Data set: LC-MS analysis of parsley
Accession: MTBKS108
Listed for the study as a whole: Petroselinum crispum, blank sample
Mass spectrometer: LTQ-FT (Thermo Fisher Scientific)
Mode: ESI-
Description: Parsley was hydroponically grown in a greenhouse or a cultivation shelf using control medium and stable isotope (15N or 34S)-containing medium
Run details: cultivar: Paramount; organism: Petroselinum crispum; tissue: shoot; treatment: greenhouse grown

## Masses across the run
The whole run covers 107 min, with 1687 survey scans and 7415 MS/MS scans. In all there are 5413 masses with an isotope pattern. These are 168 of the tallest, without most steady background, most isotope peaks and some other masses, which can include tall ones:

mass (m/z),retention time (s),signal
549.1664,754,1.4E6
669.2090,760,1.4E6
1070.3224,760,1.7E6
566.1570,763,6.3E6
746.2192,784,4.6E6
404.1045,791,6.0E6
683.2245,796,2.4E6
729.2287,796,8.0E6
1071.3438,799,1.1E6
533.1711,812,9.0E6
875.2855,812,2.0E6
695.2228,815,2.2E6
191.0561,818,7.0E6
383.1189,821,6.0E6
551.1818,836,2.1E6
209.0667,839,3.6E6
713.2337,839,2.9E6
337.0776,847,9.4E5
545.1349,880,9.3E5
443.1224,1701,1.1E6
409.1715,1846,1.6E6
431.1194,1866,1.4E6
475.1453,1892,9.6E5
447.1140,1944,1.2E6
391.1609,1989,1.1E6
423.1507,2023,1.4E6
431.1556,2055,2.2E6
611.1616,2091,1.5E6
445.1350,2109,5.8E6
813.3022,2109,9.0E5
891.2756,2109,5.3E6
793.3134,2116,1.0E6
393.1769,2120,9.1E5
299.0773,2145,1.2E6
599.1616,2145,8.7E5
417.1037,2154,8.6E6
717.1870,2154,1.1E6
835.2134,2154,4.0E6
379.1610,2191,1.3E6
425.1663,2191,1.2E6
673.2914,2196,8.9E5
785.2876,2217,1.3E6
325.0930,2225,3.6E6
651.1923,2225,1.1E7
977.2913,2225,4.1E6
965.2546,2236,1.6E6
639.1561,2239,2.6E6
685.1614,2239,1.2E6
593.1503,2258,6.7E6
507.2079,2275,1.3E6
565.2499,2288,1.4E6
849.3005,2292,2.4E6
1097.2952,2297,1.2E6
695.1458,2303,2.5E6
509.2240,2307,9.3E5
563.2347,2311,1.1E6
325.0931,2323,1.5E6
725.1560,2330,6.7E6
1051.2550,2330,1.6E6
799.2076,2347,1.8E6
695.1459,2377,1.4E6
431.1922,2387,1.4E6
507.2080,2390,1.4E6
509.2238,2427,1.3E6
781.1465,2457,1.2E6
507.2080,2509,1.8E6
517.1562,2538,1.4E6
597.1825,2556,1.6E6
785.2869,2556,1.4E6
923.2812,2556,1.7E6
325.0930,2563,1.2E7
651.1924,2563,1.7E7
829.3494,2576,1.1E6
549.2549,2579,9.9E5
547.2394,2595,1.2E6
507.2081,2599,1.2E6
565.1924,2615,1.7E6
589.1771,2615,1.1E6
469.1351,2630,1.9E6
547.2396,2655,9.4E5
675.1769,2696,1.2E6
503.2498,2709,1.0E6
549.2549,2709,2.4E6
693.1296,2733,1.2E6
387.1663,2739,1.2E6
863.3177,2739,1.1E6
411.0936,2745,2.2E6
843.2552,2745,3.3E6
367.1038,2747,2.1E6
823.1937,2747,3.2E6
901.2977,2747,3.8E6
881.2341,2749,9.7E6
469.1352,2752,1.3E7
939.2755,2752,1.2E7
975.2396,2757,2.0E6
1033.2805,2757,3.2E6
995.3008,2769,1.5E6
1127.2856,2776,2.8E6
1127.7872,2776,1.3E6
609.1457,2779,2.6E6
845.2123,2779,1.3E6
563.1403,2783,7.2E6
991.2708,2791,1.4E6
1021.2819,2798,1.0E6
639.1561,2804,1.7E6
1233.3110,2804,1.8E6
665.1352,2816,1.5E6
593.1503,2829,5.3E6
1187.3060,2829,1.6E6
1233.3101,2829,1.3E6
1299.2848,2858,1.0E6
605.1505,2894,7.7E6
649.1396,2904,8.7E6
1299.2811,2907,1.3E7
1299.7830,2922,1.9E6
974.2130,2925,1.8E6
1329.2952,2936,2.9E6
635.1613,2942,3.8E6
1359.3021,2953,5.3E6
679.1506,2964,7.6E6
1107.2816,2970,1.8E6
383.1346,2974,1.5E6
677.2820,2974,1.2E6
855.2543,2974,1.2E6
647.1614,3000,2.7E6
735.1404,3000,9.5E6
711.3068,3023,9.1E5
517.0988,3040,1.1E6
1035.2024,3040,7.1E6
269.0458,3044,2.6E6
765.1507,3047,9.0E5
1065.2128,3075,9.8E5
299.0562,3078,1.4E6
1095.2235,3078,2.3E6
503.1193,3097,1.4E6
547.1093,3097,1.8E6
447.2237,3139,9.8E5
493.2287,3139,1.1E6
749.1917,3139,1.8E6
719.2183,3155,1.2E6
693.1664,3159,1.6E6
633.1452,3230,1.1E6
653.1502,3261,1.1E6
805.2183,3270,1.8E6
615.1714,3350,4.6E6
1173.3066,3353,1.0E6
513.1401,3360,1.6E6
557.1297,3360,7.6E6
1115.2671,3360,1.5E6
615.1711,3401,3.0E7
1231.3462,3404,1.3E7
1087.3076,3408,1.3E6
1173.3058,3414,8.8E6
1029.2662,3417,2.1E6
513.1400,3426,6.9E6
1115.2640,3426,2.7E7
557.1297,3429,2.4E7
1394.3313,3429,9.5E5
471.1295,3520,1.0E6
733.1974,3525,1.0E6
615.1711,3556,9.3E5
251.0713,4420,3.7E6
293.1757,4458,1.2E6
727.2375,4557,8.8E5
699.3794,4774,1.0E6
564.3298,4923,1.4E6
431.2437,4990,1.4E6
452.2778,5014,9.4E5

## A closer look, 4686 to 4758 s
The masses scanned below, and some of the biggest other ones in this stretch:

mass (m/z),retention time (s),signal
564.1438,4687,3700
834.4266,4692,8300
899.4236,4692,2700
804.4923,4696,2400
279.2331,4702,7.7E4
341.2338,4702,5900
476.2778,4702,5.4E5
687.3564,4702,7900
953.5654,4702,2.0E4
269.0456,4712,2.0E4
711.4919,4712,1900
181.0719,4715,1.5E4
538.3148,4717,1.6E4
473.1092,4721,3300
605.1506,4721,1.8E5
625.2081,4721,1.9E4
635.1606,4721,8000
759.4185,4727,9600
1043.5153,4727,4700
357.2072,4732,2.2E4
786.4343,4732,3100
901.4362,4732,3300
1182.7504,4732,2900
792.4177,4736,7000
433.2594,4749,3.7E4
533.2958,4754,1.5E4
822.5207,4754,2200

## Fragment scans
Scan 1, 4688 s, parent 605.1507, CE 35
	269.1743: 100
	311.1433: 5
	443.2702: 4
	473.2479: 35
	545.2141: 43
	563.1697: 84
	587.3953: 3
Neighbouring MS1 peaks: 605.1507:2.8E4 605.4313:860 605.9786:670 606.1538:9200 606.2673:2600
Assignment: Tentative composition C28H29O15-. A better scan would help confirm this. Much of the strong signal is not assigned to this ion.

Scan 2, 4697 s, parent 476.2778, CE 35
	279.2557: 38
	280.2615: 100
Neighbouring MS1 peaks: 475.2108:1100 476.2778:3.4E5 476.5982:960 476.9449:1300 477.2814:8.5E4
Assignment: The ion is C23H43NO7P-. A better scan would help confirm this.

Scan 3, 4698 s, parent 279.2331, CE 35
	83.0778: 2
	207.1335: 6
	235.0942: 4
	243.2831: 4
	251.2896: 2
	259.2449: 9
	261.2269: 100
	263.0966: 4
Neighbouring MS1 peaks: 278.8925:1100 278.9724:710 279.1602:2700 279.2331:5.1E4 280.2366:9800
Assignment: Ion C18H31O2-, likely [M-H]- of C18H32O2; structure open. Much of the strong signal is not assigned to this ion.

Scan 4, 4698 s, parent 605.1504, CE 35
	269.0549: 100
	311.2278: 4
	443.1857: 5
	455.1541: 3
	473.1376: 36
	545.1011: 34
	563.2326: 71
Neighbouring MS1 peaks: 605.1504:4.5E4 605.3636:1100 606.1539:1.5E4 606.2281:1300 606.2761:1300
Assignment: Tentative composition C28H29O15-. A better scan would help confirm this. Much of the strong signal is not assigned to this ion.

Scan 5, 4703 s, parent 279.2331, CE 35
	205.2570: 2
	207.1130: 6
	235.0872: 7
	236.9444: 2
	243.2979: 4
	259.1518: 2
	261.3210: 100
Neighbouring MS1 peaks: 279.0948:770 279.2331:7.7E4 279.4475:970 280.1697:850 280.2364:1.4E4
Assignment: Tentative composition C18H31O2-. A better scan would help confirm this. Much of the strong signal is not assigned to this ion.

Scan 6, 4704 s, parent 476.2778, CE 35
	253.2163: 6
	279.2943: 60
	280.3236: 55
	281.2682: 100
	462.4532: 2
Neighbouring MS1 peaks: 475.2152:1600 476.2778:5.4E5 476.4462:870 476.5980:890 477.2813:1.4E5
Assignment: Tentative composition C23H43NO7P-.

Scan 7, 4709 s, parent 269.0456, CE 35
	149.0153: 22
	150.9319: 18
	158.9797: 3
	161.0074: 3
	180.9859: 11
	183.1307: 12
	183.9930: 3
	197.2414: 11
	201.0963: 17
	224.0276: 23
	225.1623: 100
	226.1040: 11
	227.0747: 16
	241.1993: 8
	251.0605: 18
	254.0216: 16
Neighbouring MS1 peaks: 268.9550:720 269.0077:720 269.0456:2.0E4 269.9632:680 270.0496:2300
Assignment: Tentative composition C15H9O5-. Possibly formed in the source. Much of the strong signal is not assigned to this ion.

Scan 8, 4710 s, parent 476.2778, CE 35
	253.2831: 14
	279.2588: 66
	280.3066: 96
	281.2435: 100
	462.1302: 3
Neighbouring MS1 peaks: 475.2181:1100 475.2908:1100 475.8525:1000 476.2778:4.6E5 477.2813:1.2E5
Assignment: Tentative composition C23H43NO7P-.

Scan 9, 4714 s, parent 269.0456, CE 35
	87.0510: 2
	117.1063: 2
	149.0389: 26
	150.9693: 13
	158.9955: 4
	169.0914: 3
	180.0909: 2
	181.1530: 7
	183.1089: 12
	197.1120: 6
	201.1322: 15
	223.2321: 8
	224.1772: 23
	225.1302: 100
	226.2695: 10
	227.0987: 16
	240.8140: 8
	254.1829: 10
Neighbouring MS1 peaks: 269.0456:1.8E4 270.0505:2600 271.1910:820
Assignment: Tentative composition C15H9O5-. Much of the strong signal is not assigned to this ion.

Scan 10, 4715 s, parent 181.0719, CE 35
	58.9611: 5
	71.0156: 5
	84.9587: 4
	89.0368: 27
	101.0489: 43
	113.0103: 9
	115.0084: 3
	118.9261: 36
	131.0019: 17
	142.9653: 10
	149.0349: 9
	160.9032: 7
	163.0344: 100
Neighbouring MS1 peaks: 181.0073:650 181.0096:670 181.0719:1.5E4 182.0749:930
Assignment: Tentative composition C6H13O6-. Much of the strong signal is not assigned to this ion.

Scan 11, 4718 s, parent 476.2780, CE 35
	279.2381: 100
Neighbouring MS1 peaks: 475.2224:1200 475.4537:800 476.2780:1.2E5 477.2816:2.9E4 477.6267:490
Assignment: Tentative composition C23H43NO7P-. A better scan would help confirm this.

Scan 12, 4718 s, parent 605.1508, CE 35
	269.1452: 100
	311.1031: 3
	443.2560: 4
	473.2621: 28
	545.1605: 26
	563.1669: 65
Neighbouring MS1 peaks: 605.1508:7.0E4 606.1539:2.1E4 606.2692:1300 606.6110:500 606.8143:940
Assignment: Tentative composition C28H29O15-. A better scan would help confirm this. Much of the strong signal is not assigned to this ion.

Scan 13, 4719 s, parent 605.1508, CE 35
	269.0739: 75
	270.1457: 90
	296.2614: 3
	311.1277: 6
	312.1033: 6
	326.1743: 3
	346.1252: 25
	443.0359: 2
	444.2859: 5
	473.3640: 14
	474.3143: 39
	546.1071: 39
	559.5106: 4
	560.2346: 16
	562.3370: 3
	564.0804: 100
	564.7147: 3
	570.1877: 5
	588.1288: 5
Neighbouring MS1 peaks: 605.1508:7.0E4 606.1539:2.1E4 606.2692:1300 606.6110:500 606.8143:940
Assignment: Tentative composition C28H29O15-. A better scan would help confirm this. Much of the strong signal is not assigned to this ion.

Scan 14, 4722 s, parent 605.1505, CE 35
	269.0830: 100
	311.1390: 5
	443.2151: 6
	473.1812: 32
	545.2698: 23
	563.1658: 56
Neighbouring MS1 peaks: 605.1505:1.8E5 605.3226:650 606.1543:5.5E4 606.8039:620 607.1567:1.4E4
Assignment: Tentative composition C28H29O15-. A better scan would help confirm this. (p = 0.81).
Structure candidates for C28H30O15 [M-H]-, most likely first: CC(=O)OC1C(Oc2cc(O)c3c(=O)cc(-c4ccc(O)cc4)oc3c2)OC(COC2OCC(O)(CO)C2O)C(O)C1O: 0.04 | 6''-Acetylapiin, CC(=O)OCC1OC(Oc2cc(O)c3c(=O)cc(-c4ccc(O)cc4)oc3c2)C(OC2OCC(O)(CO)C2O)C(O)C1O: 0.04 | CC(=O)OCC1OC(Oc2cc3c(c(O)c2C)C(=O)c2ccc(O)cc2C3=O)C(OC2OCC(O)C(O)C2O)C(O)C1O: 0.04 | none of these: 0.88
Annotated peaks: 269.0830 = C16H13O4- | 473.1812 = C25H29O9-

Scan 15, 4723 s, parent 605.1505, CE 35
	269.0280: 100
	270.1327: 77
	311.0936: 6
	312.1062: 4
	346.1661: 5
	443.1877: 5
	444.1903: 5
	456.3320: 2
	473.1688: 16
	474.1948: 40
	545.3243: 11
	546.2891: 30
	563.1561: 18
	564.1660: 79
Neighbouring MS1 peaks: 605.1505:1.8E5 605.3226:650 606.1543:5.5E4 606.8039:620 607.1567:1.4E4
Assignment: Tentative composition C28H29O15-. A better scan would help confirm this. Much of the strong signal is not assigned to this ion.

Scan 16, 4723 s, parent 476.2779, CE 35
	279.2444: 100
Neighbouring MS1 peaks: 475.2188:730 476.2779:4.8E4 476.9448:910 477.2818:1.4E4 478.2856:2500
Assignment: Tentative composition C23H43NO7P-. A better scan would help confirm this.

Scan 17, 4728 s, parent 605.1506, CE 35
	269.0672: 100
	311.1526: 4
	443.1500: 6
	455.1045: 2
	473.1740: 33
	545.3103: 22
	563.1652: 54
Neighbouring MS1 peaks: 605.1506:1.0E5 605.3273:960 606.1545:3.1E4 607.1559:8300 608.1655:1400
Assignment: Tentative composition C28H29O15-. A better scan would help confirm this. Much of the strong signal is not assigned to this ion.

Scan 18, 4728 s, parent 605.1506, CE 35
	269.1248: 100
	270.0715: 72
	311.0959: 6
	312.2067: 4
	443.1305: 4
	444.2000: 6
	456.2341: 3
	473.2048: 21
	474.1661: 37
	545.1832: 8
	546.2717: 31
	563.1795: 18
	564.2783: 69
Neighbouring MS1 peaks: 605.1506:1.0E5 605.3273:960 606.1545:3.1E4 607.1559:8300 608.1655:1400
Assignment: Tentative composition C28H29O15-. A better scan would help confirm this. Much of the strong signal is not assigned to this ion.

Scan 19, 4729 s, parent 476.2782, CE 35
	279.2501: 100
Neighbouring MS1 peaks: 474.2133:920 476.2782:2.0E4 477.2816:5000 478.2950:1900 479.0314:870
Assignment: Tentative composition C23H43NO7P-. A better scan would help confirm this.

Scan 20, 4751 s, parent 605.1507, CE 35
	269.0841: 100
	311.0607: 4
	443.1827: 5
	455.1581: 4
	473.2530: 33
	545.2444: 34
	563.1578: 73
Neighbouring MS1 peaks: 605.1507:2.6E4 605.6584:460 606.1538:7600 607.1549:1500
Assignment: Tentative composition C28H29O15-. A better scan would help confirm this. Much of the strong signal is not assigned to this ion.

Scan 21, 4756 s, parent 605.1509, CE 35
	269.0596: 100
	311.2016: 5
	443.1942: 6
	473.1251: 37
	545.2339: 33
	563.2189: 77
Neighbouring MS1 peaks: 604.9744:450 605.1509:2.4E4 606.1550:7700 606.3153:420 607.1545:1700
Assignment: Tentative composition C28H29O15-. A better scan would help confirm this. (p = 0.79).
Annotated peaks: 473.1251 = C27H21O8-

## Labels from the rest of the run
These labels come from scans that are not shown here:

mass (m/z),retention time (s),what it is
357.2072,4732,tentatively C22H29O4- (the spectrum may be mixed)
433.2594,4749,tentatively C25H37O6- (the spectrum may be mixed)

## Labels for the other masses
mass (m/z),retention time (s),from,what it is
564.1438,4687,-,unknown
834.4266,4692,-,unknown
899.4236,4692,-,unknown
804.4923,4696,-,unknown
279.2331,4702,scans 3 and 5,probably C18H32O2 [M-H]- (the spectrum may be mixed)
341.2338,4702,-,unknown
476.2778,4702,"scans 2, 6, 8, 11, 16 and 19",probably C23H43NO7P-
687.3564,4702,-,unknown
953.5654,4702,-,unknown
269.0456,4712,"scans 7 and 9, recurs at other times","tentatively C15H9O5- (the spectrum may be mixed) (perhaps background, or a peak's tail)"
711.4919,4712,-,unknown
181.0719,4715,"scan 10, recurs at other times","tentatively C6H13O6- (the spectrum may be mixed) (perhaps background, or a peak's tail)"
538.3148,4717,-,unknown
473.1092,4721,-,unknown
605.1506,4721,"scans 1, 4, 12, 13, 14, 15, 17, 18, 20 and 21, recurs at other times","tentatively C28H29O15- (the spectrum may be mixed) (perhaps background, or a peak's tail)"
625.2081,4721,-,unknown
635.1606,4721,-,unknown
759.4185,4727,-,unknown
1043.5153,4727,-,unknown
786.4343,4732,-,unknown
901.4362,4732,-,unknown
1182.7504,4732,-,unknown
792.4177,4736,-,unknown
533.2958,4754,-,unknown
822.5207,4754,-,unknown